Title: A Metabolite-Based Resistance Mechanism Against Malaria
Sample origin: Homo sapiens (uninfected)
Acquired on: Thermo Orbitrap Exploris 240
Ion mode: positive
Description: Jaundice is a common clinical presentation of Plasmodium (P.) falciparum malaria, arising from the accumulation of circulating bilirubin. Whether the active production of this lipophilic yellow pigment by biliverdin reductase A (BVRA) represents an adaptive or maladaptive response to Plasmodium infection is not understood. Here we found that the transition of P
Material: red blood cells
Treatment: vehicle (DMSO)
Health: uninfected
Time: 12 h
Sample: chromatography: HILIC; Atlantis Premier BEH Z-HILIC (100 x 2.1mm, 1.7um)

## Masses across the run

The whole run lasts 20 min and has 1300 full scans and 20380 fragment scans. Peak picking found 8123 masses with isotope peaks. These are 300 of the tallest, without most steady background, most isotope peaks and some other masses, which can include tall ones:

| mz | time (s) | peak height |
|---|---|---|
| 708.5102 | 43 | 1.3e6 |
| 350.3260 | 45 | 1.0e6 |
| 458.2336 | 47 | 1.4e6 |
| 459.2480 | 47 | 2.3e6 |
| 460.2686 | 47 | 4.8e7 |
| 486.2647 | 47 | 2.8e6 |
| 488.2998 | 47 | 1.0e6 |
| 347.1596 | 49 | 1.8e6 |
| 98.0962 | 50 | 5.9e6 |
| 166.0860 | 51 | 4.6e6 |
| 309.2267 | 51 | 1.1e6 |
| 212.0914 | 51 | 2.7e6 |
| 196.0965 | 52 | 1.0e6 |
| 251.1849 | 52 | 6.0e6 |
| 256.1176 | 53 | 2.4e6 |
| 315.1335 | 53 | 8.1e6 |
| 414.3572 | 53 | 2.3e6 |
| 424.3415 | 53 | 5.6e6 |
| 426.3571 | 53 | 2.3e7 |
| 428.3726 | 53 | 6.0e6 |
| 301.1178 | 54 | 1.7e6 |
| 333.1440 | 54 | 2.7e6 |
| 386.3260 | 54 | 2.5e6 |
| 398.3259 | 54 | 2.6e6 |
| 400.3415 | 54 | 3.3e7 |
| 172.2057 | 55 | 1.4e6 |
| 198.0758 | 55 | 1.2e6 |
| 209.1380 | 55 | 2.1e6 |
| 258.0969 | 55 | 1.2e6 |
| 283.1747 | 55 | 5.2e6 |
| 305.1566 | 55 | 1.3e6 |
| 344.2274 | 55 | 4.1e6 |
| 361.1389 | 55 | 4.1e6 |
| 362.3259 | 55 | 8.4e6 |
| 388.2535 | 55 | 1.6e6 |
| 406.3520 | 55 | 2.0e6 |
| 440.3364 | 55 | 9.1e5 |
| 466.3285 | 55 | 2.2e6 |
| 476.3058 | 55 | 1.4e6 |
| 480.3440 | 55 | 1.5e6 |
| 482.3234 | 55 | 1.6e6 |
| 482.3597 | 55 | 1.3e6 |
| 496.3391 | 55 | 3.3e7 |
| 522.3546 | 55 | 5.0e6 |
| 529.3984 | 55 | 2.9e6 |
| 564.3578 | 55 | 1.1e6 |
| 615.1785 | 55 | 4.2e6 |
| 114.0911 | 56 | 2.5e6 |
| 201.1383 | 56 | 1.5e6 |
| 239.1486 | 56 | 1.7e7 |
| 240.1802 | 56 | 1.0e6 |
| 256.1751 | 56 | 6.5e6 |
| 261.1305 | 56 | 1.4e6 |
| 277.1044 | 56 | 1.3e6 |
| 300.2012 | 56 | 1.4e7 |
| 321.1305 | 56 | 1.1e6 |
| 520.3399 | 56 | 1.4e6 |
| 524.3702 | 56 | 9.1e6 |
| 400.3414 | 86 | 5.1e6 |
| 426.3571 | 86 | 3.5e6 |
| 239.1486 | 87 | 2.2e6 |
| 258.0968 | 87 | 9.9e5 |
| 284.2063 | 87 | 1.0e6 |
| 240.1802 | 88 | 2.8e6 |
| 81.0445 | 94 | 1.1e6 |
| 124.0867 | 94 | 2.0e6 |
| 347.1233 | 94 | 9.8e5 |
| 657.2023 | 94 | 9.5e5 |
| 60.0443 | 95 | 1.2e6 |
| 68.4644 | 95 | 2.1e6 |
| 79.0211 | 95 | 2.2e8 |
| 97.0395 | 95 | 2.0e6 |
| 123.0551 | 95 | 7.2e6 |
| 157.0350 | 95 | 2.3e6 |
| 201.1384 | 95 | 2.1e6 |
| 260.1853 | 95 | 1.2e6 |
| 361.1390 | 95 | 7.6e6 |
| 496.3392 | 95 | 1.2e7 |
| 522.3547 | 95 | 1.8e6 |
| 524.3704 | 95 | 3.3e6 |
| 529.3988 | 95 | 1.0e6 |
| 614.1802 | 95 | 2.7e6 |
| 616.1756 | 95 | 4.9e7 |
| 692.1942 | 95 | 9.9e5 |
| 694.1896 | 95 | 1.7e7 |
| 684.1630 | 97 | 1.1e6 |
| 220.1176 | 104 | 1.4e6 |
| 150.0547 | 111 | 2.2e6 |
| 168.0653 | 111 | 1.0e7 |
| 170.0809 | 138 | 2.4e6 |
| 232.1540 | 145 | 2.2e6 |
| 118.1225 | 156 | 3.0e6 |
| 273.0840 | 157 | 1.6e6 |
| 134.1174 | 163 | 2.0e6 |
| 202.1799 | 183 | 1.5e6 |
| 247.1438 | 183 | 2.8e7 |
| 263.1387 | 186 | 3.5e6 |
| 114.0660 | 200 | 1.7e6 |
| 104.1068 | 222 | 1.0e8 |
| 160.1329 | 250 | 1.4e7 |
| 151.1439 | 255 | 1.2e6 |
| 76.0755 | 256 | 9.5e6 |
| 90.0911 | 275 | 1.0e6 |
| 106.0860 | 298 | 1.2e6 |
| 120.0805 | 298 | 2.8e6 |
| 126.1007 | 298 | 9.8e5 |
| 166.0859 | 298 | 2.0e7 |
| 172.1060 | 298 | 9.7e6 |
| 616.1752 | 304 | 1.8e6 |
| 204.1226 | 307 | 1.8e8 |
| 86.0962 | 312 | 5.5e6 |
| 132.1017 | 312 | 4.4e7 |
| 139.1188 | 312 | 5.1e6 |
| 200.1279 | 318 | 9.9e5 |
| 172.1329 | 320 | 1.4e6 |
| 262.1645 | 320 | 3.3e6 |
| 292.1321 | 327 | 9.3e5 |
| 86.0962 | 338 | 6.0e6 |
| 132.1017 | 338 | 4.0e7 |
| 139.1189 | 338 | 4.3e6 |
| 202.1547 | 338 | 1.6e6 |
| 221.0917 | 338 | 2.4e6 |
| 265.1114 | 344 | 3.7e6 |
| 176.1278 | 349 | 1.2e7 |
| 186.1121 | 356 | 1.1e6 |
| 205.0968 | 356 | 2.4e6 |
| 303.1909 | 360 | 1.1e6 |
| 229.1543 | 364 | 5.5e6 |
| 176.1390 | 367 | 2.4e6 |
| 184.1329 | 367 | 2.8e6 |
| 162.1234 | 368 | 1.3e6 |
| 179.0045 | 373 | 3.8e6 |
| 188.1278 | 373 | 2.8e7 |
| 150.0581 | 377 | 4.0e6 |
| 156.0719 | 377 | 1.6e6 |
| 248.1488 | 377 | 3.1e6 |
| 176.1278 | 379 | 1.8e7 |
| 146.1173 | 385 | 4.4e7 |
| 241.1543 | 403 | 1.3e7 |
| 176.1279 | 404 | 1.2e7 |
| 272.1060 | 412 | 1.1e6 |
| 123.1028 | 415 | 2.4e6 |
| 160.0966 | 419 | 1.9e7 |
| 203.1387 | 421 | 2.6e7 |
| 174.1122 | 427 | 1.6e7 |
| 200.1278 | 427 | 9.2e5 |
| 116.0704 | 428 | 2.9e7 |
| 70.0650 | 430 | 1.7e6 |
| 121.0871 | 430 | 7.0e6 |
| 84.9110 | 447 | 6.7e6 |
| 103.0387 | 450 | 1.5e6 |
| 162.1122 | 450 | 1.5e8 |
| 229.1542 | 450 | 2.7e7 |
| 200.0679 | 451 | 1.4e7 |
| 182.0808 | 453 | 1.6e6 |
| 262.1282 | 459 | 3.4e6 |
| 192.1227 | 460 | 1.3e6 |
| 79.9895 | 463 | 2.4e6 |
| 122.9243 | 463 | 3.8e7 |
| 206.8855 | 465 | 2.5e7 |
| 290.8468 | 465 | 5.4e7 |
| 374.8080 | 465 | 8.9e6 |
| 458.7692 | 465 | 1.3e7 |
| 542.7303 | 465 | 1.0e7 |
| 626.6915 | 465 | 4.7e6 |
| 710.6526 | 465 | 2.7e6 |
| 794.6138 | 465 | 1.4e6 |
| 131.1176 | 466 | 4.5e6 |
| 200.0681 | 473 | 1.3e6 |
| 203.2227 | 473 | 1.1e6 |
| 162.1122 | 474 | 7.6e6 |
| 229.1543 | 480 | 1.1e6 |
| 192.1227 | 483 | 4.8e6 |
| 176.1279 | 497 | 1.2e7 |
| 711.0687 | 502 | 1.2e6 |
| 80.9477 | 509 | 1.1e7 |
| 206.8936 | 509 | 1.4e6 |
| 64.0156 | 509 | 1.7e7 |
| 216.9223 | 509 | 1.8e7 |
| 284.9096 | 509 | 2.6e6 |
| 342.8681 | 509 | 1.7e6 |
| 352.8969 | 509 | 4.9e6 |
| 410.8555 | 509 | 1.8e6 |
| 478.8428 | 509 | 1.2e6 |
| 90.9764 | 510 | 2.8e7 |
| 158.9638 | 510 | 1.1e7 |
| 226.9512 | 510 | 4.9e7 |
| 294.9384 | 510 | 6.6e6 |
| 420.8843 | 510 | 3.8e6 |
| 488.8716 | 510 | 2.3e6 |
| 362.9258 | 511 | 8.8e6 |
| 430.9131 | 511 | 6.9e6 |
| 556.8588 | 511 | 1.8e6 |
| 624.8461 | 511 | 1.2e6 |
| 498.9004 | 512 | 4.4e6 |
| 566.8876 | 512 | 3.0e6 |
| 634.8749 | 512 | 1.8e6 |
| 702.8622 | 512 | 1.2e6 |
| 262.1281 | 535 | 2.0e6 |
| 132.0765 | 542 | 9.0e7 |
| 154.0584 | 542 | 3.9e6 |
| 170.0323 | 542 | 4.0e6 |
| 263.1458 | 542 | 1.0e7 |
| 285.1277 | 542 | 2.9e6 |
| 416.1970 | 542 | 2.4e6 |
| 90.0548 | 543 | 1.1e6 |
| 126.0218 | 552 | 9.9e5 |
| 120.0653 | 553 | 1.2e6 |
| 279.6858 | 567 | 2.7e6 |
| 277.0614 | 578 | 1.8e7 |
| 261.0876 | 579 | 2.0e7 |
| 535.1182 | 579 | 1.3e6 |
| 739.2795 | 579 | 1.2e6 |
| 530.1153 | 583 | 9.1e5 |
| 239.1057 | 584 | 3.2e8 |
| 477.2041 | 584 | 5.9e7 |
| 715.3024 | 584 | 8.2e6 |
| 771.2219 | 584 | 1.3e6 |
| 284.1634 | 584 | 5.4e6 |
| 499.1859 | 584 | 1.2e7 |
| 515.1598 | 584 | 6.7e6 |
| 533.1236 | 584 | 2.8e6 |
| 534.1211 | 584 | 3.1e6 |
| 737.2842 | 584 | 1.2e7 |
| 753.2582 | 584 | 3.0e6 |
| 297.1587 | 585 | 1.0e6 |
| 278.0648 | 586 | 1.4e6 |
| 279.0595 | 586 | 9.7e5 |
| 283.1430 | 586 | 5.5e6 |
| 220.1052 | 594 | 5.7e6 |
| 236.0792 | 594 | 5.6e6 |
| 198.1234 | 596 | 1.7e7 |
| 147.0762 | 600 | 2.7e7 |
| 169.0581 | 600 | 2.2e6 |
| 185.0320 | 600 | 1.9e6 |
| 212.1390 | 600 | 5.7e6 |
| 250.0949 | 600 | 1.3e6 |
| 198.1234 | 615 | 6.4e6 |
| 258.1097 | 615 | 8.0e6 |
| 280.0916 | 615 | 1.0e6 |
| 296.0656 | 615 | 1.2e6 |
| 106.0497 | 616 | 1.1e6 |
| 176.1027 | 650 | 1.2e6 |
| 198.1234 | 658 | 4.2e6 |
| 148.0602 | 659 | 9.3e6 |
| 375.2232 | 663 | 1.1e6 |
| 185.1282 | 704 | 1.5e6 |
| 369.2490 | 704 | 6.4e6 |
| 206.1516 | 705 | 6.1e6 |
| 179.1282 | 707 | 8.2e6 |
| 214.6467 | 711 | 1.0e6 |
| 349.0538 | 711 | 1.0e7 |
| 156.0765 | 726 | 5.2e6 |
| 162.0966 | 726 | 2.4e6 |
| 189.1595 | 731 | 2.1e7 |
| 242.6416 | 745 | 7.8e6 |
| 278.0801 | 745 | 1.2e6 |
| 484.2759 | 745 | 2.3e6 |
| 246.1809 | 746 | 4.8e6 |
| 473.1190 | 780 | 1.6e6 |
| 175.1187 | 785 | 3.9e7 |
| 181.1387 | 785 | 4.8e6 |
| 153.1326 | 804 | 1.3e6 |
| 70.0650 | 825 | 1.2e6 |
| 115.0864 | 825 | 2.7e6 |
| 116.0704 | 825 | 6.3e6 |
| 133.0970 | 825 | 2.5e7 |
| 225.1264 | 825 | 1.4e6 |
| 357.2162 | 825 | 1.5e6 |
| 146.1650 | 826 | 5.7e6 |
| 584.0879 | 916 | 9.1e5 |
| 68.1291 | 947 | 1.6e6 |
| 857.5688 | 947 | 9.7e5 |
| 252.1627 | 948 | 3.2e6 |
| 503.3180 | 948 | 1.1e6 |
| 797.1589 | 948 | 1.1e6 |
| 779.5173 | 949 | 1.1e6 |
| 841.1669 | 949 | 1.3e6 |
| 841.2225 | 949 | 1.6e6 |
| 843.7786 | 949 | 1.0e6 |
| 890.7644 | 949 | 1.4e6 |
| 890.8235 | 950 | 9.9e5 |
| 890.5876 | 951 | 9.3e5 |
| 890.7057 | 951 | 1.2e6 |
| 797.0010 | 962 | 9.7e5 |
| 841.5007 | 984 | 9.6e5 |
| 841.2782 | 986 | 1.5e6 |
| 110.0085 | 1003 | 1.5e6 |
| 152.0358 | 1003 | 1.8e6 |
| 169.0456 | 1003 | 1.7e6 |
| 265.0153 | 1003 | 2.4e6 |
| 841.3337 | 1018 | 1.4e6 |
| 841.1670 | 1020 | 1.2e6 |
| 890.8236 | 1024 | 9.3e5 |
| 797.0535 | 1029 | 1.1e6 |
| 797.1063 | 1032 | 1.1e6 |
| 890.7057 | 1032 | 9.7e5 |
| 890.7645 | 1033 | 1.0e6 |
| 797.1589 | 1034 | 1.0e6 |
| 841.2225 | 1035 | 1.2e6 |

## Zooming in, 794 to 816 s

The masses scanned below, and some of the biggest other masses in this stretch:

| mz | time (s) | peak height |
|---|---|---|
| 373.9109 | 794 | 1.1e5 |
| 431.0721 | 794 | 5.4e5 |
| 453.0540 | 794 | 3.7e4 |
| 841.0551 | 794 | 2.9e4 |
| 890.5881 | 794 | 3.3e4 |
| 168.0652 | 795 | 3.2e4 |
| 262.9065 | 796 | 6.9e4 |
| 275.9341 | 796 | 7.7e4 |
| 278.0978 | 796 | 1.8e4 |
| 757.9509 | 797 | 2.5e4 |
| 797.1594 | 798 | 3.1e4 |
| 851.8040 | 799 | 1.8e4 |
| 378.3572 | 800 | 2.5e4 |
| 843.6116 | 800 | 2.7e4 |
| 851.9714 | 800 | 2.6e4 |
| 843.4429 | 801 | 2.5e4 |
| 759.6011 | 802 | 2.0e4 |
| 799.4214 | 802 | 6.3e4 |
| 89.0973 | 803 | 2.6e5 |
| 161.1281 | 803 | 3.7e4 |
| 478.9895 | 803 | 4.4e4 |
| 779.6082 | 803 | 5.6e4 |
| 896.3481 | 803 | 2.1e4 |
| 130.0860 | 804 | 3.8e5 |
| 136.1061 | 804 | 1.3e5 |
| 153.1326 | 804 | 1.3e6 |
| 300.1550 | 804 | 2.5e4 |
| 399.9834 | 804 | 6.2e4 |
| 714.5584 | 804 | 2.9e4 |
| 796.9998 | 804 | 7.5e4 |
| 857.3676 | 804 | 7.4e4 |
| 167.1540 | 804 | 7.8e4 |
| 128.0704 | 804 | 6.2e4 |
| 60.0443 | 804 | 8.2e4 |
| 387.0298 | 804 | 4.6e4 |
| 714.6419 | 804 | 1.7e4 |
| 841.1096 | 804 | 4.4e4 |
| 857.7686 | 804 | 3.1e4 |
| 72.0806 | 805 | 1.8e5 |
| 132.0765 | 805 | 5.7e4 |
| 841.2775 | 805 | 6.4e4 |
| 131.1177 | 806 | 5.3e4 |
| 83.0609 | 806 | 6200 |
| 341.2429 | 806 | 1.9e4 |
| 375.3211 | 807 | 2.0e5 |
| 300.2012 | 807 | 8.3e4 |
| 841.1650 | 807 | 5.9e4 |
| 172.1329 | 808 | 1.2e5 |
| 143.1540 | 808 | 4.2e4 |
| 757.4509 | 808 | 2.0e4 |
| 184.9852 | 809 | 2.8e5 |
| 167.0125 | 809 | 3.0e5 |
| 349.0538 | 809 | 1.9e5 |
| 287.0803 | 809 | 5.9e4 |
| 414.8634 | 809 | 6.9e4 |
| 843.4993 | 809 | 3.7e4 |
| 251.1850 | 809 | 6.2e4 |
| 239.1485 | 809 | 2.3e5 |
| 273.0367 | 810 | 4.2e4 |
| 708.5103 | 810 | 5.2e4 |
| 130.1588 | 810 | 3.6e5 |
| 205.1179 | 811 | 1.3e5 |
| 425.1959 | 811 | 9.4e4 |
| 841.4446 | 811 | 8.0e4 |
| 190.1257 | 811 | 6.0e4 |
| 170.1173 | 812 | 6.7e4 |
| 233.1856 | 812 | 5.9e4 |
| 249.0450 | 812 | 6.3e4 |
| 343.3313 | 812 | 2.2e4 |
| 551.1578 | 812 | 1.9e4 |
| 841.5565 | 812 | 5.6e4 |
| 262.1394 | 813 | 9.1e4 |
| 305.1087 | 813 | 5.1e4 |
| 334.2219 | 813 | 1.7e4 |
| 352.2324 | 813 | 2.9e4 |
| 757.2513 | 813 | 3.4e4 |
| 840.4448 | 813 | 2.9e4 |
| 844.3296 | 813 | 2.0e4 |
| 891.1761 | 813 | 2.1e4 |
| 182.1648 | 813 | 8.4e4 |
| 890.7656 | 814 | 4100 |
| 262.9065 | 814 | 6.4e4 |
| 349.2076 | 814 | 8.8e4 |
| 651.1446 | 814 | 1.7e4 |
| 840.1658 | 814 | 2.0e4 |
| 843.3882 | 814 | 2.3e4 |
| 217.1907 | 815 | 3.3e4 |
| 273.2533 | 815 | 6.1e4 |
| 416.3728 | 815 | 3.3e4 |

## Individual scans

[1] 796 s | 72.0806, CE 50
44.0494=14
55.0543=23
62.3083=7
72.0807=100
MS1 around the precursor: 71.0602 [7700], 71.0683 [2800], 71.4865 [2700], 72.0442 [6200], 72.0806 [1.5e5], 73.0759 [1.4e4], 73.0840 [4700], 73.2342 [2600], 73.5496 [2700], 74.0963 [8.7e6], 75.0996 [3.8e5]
Likely formula C4H9N ([M+H]+, ion C4H10N+). (p = 0.88).
Peaks:
- m/z 72.0807 C4H10N+ (precursor)
- m/z 55.0543 C4H7+ (loss of NH3)
- m/z 44.0494 C2H6N+ (loss of C2H4)
Chance of each structure for C4H9N [M+H]+:
- Pyrrolidine, C1CCNC1: 0.18
- butan-1-imine, CCCC=N: 0.03
- something else: 0.79

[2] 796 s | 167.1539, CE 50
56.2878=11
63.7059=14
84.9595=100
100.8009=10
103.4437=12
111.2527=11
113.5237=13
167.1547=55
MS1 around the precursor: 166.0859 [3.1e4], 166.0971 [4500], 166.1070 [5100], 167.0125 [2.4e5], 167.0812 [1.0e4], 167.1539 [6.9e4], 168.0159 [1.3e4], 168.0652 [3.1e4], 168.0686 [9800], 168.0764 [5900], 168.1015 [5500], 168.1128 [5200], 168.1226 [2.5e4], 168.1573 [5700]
Likely inorganic or metal-containing ion. A better scan would help confirm this. (p = 0.78) The spectrum may be mixed.

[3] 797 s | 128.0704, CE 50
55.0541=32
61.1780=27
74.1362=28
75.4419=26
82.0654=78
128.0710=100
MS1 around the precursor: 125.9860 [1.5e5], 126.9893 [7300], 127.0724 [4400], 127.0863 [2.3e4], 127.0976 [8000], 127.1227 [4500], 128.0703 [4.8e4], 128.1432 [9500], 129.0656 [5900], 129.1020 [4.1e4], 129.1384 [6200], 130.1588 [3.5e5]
Composition C6H10NO2+; not identified further. (p = 1.00).
Peaks:
- m/z 128.0710 C6H10NO2+ (precursor)
- m/z 82.0654 C5H8N+ (loss of CH2O2)
- m/z 55.0541 C4H7+ (loss of C2H3NO2)
Chance of each structure:
- O=C(O)C1=NCCCC1 as [M+H]+: 0.31
- Isoguvacine, O=C(O)C1=CCNCC1 as [M+H]+: 0.07
- O=C(O)C1CCC(O)CN1 as [M+H-H2O]+: 0.04
- 4-Methylene-proline, C=C1CNC(C(=O)O)C1 as [M+H]+: 0.04
- something else: 0.54

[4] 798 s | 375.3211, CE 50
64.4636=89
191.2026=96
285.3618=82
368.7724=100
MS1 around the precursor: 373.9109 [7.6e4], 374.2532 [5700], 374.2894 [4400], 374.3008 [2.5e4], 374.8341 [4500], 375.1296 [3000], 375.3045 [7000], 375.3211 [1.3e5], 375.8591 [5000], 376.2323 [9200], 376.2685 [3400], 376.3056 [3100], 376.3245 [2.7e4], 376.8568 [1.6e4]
Best ion formula, uncertain: C20H43N2O4+. A better scan would help confirm this. Some main peaks are unassigned, so the spectrum may be mixed.

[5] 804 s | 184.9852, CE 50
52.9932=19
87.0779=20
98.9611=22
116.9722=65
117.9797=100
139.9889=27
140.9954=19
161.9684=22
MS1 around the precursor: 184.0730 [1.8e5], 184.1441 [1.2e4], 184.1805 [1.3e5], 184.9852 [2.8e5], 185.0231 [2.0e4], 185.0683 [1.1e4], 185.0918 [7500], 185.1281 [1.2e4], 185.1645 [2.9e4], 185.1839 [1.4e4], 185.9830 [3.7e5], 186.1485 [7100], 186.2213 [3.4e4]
Likely inorganic or metal-containing ion. (p = 0.80)

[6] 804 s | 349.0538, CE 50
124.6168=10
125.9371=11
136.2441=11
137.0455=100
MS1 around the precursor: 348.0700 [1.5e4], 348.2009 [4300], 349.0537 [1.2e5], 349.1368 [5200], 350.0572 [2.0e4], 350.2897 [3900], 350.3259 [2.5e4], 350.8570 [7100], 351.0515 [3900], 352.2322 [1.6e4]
[M+H]+ of C10H13N4O8P; a weak lead is Inosine-5'-monophosphate, O=c1nc[nH]c2c1ncn2C1OC(COP(=O)(O)O)C(O)C1O or something close to it. A better scan would help confirm this. (p = 0.65).
Peaks:
- m/z 137.0455 C5H5N4O+
Chance of each structure for C10H13N4O8P [M+H]+:
- Inosine-5'-monophosphate, O=c1nc[nH]c2c1ncn2C1OC(COP(=O)(O)O)C(O)C1O: 0.44
- Inosine 2'-phosphate, O=c1nc[nH]c2c1ncn2C1OC(CO)C(O)C1OP(=O)(O)O: 0.05
- O=P(O)(O)OCC1OC(n2cnc3nc(O)ncc32)C(O)C1O: 0.04
- something else: 0.47

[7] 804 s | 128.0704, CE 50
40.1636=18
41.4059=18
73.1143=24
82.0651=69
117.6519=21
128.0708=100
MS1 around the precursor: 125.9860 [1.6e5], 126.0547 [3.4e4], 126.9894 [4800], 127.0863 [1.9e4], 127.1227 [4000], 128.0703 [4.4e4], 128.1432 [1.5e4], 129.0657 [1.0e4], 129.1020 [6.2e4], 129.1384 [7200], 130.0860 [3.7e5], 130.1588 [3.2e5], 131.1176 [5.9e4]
Composition C6H10NO2+; not identified further. A better scan would help confirm this.

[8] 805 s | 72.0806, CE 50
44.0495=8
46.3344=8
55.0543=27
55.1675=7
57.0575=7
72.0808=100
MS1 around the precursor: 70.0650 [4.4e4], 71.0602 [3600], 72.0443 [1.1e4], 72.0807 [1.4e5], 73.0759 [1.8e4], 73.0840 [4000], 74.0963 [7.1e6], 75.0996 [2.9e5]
Likely formula C4H9N ([M+H]+, ion C4H10N+). (p = 0.91).
Peaks:
- m/z 72.0808 C4H10N+ (precursor)
- m/z 55.0543 C4H7+ (loss of NH3)
- m/z 44.0495 C2H6N+ (loss of C2H4)
Chance of each structure:
- Pyrrolidine, C1CCNC1 as [M+H]+: 0.21
- 1-amino-2-methylpropan-2-ol, CC(C)(O)CN as [M+H-H2O]+: 0.05
- something else: 0.74

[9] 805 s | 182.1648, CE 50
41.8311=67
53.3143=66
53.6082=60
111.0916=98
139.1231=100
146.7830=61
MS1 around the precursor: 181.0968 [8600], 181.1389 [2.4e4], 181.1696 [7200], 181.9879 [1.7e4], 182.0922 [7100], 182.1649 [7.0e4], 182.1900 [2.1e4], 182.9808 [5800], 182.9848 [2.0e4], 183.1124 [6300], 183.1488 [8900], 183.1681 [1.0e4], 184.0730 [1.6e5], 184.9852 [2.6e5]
Composition C10H20N3+; not identified further. A better scan would help confirm this.

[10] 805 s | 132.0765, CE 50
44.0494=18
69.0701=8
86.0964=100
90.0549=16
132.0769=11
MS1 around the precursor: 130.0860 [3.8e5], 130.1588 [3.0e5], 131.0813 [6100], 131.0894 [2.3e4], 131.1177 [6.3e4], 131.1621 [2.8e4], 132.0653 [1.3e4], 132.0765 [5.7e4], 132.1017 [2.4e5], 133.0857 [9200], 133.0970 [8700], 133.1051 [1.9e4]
Best ion formula, uncertain: C4H10N3O2+. Some main peaks are unassigned, so the spectrum may be mixed. The spectrum may be mixed.

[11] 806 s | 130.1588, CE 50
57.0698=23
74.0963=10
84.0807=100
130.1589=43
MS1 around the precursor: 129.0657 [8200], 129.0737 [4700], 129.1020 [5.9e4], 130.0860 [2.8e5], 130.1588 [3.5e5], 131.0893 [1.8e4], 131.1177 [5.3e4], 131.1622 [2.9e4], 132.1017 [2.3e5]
Best ion formula, uncertain: C8H20N+.

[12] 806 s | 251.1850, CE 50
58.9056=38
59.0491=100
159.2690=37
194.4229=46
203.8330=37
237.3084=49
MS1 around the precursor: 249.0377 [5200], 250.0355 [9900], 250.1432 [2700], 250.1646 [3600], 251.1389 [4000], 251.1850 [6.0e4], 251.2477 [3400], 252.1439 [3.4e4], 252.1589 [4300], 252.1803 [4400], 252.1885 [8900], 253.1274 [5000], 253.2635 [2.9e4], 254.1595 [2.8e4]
Best ion formula, uncertain: C12H27O5+. Some main peaks are unassigned, so the spectrum may be mixed.

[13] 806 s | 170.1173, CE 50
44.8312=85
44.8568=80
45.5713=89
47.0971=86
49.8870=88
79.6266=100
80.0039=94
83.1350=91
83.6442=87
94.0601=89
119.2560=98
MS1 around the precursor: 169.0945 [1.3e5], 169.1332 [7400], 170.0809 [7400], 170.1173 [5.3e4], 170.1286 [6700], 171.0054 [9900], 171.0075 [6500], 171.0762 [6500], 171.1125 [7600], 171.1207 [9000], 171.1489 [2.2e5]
Best ion formula, uncertain: C9H16NO2+. A better scan would help confirm this. Some main peaks are unassigned, so the spectrum may be mixed.

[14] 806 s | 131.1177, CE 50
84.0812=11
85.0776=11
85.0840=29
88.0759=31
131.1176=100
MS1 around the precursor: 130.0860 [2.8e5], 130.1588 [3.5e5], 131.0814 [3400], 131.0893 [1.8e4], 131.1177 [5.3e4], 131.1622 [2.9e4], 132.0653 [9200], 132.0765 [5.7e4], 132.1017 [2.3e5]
Likely formula C6H14N2O ([M+H]+, ion C6H15N2O+). (p = 0.85).
Peaks:
- m/z 131.1176 C6H15N2O+ (precursor)
- m/z 88.0759 C4H10NO+ (loss of C2H5N)
- m/z 84.0812 C5H10N+ (loss of CH5NO)

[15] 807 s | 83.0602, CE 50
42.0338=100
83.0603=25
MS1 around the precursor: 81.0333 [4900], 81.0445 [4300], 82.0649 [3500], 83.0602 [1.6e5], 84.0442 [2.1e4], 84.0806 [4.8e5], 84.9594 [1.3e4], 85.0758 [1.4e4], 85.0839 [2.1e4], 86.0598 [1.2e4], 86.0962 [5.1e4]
Composition C4H7N2+; not identified further. A better scan would help confirm this. (p = 0.98).
Peaks:
- m/z 83.0603 C4H7N2+ (precursor)
- m/z 42.0338 C2H4N+ (loss of C2H3N)

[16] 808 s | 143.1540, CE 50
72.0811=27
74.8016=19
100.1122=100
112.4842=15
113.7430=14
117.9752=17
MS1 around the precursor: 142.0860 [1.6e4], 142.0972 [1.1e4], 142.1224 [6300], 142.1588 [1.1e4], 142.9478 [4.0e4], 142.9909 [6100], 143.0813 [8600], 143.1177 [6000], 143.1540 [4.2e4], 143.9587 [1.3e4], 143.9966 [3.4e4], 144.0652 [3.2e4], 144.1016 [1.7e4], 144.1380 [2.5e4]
Likely formula C8H18N2 ([M+H]+, ion C8H19N2+). (p = 0.91) The spectrum may be mixed.
Peaks:
- m/z 100.1122 C6H14N+ (loss of C2H5N)
- m/z 72.0811 C4H10N+ (loss of C4H9N)

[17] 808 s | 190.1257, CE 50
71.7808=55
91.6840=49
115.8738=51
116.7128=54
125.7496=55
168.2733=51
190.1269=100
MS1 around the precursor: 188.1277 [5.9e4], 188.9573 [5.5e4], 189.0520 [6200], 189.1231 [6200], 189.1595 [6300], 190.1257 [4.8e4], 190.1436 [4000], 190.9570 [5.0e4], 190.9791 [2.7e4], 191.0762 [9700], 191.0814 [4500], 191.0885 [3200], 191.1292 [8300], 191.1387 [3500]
Composition C9H20NOS+; not identified further. A better scan would help confirm this. Some main peaks are unassigned, so the spectrum may be mixed.

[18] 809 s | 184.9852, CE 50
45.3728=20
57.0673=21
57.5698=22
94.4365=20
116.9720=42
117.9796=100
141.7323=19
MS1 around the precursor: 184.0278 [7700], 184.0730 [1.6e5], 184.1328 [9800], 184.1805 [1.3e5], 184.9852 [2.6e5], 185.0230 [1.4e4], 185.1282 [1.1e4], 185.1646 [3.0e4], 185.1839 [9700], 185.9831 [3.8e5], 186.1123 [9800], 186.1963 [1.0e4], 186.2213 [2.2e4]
Likely inorganic or metal-containing ion. A better scan would help confirm this. (p = 0.78)

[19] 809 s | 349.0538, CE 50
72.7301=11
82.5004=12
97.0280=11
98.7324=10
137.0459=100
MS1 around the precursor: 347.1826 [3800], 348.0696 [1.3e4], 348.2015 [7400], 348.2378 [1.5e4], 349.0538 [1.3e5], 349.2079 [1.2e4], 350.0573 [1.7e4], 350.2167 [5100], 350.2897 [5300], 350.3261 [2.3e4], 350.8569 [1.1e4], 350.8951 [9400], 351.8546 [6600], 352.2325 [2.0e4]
Likely Inosine-5'-monophosphate, O=c1nc[nH]c2c1ncn2C1OC(COP(=O)(O)O)C(O)C1O (C10H13N4O8P, [M+H]+). (p = 0.88). Class: Purine nucleotides.
Peaks:
- m/z 137.0459 C5H5N4O+ (*n1cnc2c(=O)nc[nH]c21)
- m/z 97.0280 C5H5O2+
Chance of each structure for C10H13N4O8P [M+H]+:
- Inosine-5'-monophosphate, O=c1nc[nH]c2c1ncn2C1OC(COP(=O)(O)O)C(O)C1O: 0.88
- something else: 0.12

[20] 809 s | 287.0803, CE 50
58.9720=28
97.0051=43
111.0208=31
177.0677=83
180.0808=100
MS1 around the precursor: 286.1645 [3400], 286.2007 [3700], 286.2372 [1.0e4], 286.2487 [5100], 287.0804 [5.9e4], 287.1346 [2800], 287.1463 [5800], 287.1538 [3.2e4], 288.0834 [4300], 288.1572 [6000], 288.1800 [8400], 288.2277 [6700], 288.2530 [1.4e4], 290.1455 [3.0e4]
Best ion formula, uncertain: C9H21O6P2+. A better scan would help confirm this. (p = 0.81).
Peaks:
- m/z 177.0677 C7H14O3P+
- m/z 111.0208 C2H8O3P+
- m/z 97.0051 CH6O3P+

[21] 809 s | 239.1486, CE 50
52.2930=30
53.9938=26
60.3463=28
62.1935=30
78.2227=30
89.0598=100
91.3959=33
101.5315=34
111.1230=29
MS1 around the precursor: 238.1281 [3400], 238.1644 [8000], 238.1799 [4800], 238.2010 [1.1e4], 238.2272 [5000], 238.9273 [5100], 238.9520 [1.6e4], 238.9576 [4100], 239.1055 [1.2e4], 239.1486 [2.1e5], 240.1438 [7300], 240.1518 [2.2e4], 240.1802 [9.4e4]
[M+H]+ of C10H22O6; best candidate, uncertain: pentaethylene glycol, OCCOCCOCCOCCOCCO. Some main peaks are unassigned, so the spectrum may be mixed.

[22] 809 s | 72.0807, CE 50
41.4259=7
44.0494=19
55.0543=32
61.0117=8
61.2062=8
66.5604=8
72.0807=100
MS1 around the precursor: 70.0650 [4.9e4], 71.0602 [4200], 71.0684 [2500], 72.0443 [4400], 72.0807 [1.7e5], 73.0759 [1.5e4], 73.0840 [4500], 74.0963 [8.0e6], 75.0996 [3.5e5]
Likely formula C4H9N ([M+H]+, ion C4H10N+). (p = 0.85).
Peaks:
- m/z 72.0807 C4H10N+ (precursor)
- m/z 55.0543 C4H7+ (loss of NH3)
- m/z 44.0494 C2H6N+ (loss of C2H4)
Chance of each structure for C4H9N [M+H]+:
- Pyrrolidine, C1CCNC1: 0.18
- something else: 0.82

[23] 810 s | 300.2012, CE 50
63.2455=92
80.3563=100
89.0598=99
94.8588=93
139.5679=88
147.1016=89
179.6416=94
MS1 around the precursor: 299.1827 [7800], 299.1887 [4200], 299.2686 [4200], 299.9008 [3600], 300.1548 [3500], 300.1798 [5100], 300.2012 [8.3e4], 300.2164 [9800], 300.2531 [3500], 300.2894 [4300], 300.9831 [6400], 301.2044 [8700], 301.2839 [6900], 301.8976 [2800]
Best ion formula, uncertain: C12H30NO7+. Some main peaks are unassigned, so the spectrum may be mixed.

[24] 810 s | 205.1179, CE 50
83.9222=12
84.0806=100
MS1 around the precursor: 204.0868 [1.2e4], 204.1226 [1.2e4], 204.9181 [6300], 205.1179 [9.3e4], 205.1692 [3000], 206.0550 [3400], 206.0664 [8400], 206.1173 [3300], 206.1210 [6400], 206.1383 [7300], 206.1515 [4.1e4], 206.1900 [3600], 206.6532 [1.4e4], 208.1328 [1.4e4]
Composition C8H17N2O4+; not identified further. (p = 0.98). Class: Carboxylic acids and derivatives. A better scan would help confirm this.
Peaks:
- m/z 84.0806 C5H10N+
Chance of each structure for C8H16N2O4 [M+H]+:
- CML - carboxymethyl lysine, NC(CCCCNCC(=O)O)C(=O)O: 0.39
- something else: 0.61

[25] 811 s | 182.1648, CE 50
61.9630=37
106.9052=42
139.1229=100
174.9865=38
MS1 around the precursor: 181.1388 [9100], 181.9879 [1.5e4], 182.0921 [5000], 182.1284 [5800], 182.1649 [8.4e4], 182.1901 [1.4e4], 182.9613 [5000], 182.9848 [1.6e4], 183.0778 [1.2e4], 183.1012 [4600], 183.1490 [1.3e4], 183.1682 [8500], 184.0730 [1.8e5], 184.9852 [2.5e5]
Best ion formula, uncertain: C10H20N3+. Some main peaks are unassigned, so the spectrum may be mixed.

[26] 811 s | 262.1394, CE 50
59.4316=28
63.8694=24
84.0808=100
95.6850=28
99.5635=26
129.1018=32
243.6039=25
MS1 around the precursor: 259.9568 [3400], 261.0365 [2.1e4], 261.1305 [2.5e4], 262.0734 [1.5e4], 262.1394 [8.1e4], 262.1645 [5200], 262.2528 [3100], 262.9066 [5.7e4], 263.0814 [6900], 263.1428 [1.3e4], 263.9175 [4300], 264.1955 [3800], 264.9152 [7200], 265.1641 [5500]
Likely formula C10H19N3O5 ([M+H]+, ion C10H20N3O5+). (p = 0.93). Class: Carboxylic acids and derivatives. A better scan would help confirm this.
Peaks:
- m/z 129.1018 C6H13N2O+
- m/z 84.0808 C5H10N+
Chance of each structure for C10H19N3O5 [M+H]+:
- Alpha-Aspartyl-lysine, NCCCCC(NC(=O)C(N)CC(=O)O)C(=O)O: 0.12
- something else: 0.88

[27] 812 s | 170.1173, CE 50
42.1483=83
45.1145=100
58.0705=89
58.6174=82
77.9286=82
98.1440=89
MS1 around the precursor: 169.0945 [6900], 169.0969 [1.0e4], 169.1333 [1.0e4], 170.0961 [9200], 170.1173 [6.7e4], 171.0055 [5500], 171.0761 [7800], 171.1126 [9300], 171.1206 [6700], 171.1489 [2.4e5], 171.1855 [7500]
Composition C9H16NO2+; not identified further. A better scan would help confirm this. Some main peaks are unassigned, so the spectrum may be mixed.

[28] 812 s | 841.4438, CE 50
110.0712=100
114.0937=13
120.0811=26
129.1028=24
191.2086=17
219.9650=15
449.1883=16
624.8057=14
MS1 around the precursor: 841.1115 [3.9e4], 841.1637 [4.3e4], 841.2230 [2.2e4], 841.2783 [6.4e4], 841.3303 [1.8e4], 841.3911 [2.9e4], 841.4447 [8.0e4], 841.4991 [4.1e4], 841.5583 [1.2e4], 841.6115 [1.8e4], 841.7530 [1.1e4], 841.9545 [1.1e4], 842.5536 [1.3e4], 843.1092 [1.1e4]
No confident match or formula. The spectrum may be mixed.

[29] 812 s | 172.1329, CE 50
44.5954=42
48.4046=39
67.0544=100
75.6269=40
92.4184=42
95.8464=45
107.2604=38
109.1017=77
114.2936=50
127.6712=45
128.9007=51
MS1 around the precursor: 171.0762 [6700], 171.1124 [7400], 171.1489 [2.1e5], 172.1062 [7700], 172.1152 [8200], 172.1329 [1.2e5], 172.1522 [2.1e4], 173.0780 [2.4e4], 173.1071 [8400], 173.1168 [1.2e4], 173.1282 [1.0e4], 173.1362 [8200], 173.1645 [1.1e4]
Composition C9H18NO2+; not identified further. Some main peaks are unassigned, so the spectrum may be mixed.

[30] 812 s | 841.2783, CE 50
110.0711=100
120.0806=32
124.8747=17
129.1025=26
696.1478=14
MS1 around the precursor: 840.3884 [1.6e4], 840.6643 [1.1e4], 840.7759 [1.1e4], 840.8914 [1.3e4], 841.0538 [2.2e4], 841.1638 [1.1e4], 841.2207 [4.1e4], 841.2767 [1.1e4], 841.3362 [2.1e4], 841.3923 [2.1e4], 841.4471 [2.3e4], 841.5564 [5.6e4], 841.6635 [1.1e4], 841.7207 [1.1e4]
No confident match or formula. The spectrum may be mixed.

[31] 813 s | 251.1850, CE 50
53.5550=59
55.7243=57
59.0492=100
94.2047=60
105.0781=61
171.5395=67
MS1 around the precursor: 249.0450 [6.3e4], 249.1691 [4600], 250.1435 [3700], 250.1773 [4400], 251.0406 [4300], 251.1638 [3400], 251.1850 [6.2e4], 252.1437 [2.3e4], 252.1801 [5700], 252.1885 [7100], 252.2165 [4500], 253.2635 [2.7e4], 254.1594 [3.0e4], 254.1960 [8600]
Composition C12H27O5+; not identified further. A better scan would help confirm this. Some main peaks are unassigned, so the spectrum may be mixed.

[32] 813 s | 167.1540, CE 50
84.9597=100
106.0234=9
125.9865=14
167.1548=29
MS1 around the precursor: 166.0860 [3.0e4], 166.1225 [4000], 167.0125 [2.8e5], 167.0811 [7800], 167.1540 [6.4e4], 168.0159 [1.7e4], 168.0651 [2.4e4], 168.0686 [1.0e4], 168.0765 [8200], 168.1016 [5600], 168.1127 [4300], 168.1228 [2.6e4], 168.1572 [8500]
Best ion formula, uncertain: C10H19N2+. Some main peaks are unassigned, so the spectrum may be mixed. The spectrum may be mixed.

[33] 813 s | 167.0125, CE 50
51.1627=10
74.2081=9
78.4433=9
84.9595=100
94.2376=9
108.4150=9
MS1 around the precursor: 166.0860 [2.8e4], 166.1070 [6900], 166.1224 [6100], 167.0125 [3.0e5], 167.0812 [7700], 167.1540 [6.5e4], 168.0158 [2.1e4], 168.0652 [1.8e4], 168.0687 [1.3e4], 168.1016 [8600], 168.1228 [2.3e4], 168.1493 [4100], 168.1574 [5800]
Likely inorganic or metal-containing ion. A better scan would help confirm this. (p = 0.78)

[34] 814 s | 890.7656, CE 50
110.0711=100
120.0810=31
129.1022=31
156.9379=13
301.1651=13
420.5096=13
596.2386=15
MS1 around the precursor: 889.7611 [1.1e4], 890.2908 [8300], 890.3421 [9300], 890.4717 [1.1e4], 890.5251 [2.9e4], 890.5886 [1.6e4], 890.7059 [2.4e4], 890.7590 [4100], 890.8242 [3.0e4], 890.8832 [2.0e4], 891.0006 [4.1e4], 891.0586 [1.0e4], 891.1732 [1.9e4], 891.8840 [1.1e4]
Unknown. The spectrum may be mixed.

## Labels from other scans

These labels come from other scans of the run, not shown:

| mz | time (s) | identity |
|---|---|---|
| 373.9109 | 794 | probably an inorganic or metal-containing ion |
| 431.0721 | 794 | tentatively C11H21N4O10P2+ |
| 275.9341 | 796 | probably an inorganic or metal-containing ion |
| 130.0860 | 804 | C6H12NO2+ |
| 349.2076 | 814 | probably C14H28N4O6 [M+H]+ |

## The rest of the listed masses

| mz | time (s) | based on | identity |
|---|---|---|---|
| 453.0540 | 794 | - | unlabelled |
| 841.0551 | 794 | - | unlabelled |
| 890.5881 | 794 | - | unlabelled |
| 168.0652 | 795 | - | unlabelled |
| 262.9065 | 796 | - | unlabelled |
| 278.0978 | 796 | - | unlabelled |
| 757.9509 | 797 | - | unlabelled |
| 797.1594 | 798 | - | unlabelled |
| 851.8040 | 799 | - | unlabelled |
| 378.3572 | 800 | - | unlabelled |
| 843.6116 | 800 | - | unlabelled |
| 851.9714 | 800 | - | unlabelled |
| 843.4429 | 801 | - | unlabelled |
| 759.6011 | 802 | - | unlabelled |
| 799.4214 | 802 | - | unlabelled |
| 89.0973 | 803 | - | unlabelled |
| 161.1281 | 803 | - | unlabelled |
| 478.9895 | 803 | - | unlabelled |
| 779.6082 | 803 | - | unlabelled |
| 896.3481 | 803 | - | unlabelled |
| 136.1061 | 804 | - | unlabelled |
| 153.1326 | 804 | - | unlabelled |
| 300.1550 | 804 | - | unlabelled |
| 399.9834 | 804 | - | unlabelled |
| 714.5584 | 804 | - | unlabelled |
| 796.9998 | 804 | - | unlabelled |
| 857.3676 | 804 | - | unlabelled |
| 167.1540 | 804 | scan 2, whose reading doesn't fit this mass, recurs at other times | unlabelled (perhaps background, or a peak's tail) |
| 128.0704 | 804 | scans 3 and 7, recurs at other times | C6H10NO2+ (perhaps background, or a peak's tail) |
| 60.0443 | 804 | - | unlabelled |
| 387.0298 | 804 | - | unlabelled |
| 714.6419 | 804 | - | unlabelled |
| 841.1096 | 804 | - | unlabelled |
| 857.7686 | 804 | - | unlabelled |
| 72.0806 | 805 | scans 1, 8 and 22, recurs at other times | probably C4H9N [M+H]+ (perhaps background, or a peak's tail) |
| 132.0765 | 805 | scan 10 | tentatively C4H10N3O2+ (the spectrum may be mixed) |
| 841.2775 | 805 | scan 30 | unlabelled |
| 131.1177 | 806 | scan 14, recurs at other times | probably C6H14N2O [M+H]+ (perhaps background, or a peak's tail) |
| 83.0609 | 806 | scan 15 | probably C4H7N2+ |
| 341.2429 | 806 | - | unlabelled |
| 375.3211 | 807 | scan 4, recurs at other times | tentatively C20H43N2O4+ (the spectrum may be mixed) (perhaps background, or a peak's tail) |
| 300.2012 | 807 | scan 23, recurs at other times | tentatively C12H30NO7+ (the spectrum may be mixed) (perhaps background, or a peak's tail) |
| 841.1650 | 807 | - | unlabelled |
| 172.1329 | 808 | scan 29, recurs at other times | probably C9H18NO2+ (the spectrum may be mixed) (perhaps background, or a peak's tail) |
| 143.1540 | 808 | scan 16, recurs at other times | probably C8H18N2 [M+H]+ (the spectrum may be mixed) (perhaps background, or a peak's tail) |
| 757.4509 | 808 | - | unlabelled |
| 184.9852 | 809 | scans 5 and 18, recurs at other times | probably an inorganic or metal-containing ion (perhaps background, or a peak's tail) |
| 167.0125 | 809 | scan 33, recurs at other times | probably an inorganic or metal-containing ion (perhaps background, or a peak's tail) |
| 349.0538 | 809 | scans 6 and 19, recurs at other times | likely Inosine-5'-monophosphate, C10H13N4O8P [M+H]+ (perhaps background, or a peak's tail) |
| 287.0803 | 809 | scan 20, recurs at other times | tentatively C9H21O6P2+ (perhaps background, or a peak's tail) |
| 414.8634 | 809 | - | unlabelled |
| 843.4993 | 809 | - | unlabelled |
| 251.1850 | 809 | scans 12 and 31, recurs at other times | tentatively C12H27O5+ (the spectrum may be mixed) (perhaps background, or a peak's tail) |
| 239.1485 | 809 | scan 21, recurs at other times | tentatively pentaethylene glycol, C10H22O6 [M+H]+ (the spectrum may be mixed), usually a lab contaminant (perhaps background, or a peak's tail) |
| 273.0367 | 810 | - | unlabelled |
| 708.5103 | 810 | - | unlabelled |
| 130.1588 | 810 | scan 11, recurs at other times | tentatively C8H20N+ (perhaps background, or a peak's tail) |
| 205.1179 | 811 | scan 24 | probably C8H17N2O4+ |
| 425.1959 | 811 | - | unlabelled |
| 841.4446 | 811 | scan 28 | unlabelled |
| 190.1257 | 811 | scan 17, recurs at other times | probably C9H20NOS+ (the spectrum may be mixed) (perhaps background, or a peak's tail) |
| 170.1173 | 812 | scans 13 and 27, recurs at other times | tentatively C9H16NO2+ (the spectrum may be mixed) (perhaps background, or a peak's tail) |
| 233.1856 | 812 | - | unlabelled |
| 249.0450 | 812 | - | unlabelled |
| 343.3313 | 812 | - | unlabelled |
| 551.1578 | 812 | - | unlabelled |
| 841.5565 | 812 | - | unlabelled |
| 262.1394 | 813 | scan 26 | probably C10H19N3O5 [M+H]+ |
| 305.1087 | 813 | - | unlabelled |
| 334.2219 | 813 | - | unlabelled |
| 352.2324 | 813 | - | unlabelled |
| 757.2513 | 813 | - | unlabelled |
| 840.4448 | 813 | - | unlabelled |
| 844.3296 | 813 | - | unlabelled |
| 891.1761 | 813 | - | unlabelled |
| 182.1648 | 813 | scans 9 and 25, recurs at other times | probably C10H20N3+ (perhaps background, or a peak's tail) |
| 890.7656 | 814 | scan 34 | unlabelled |
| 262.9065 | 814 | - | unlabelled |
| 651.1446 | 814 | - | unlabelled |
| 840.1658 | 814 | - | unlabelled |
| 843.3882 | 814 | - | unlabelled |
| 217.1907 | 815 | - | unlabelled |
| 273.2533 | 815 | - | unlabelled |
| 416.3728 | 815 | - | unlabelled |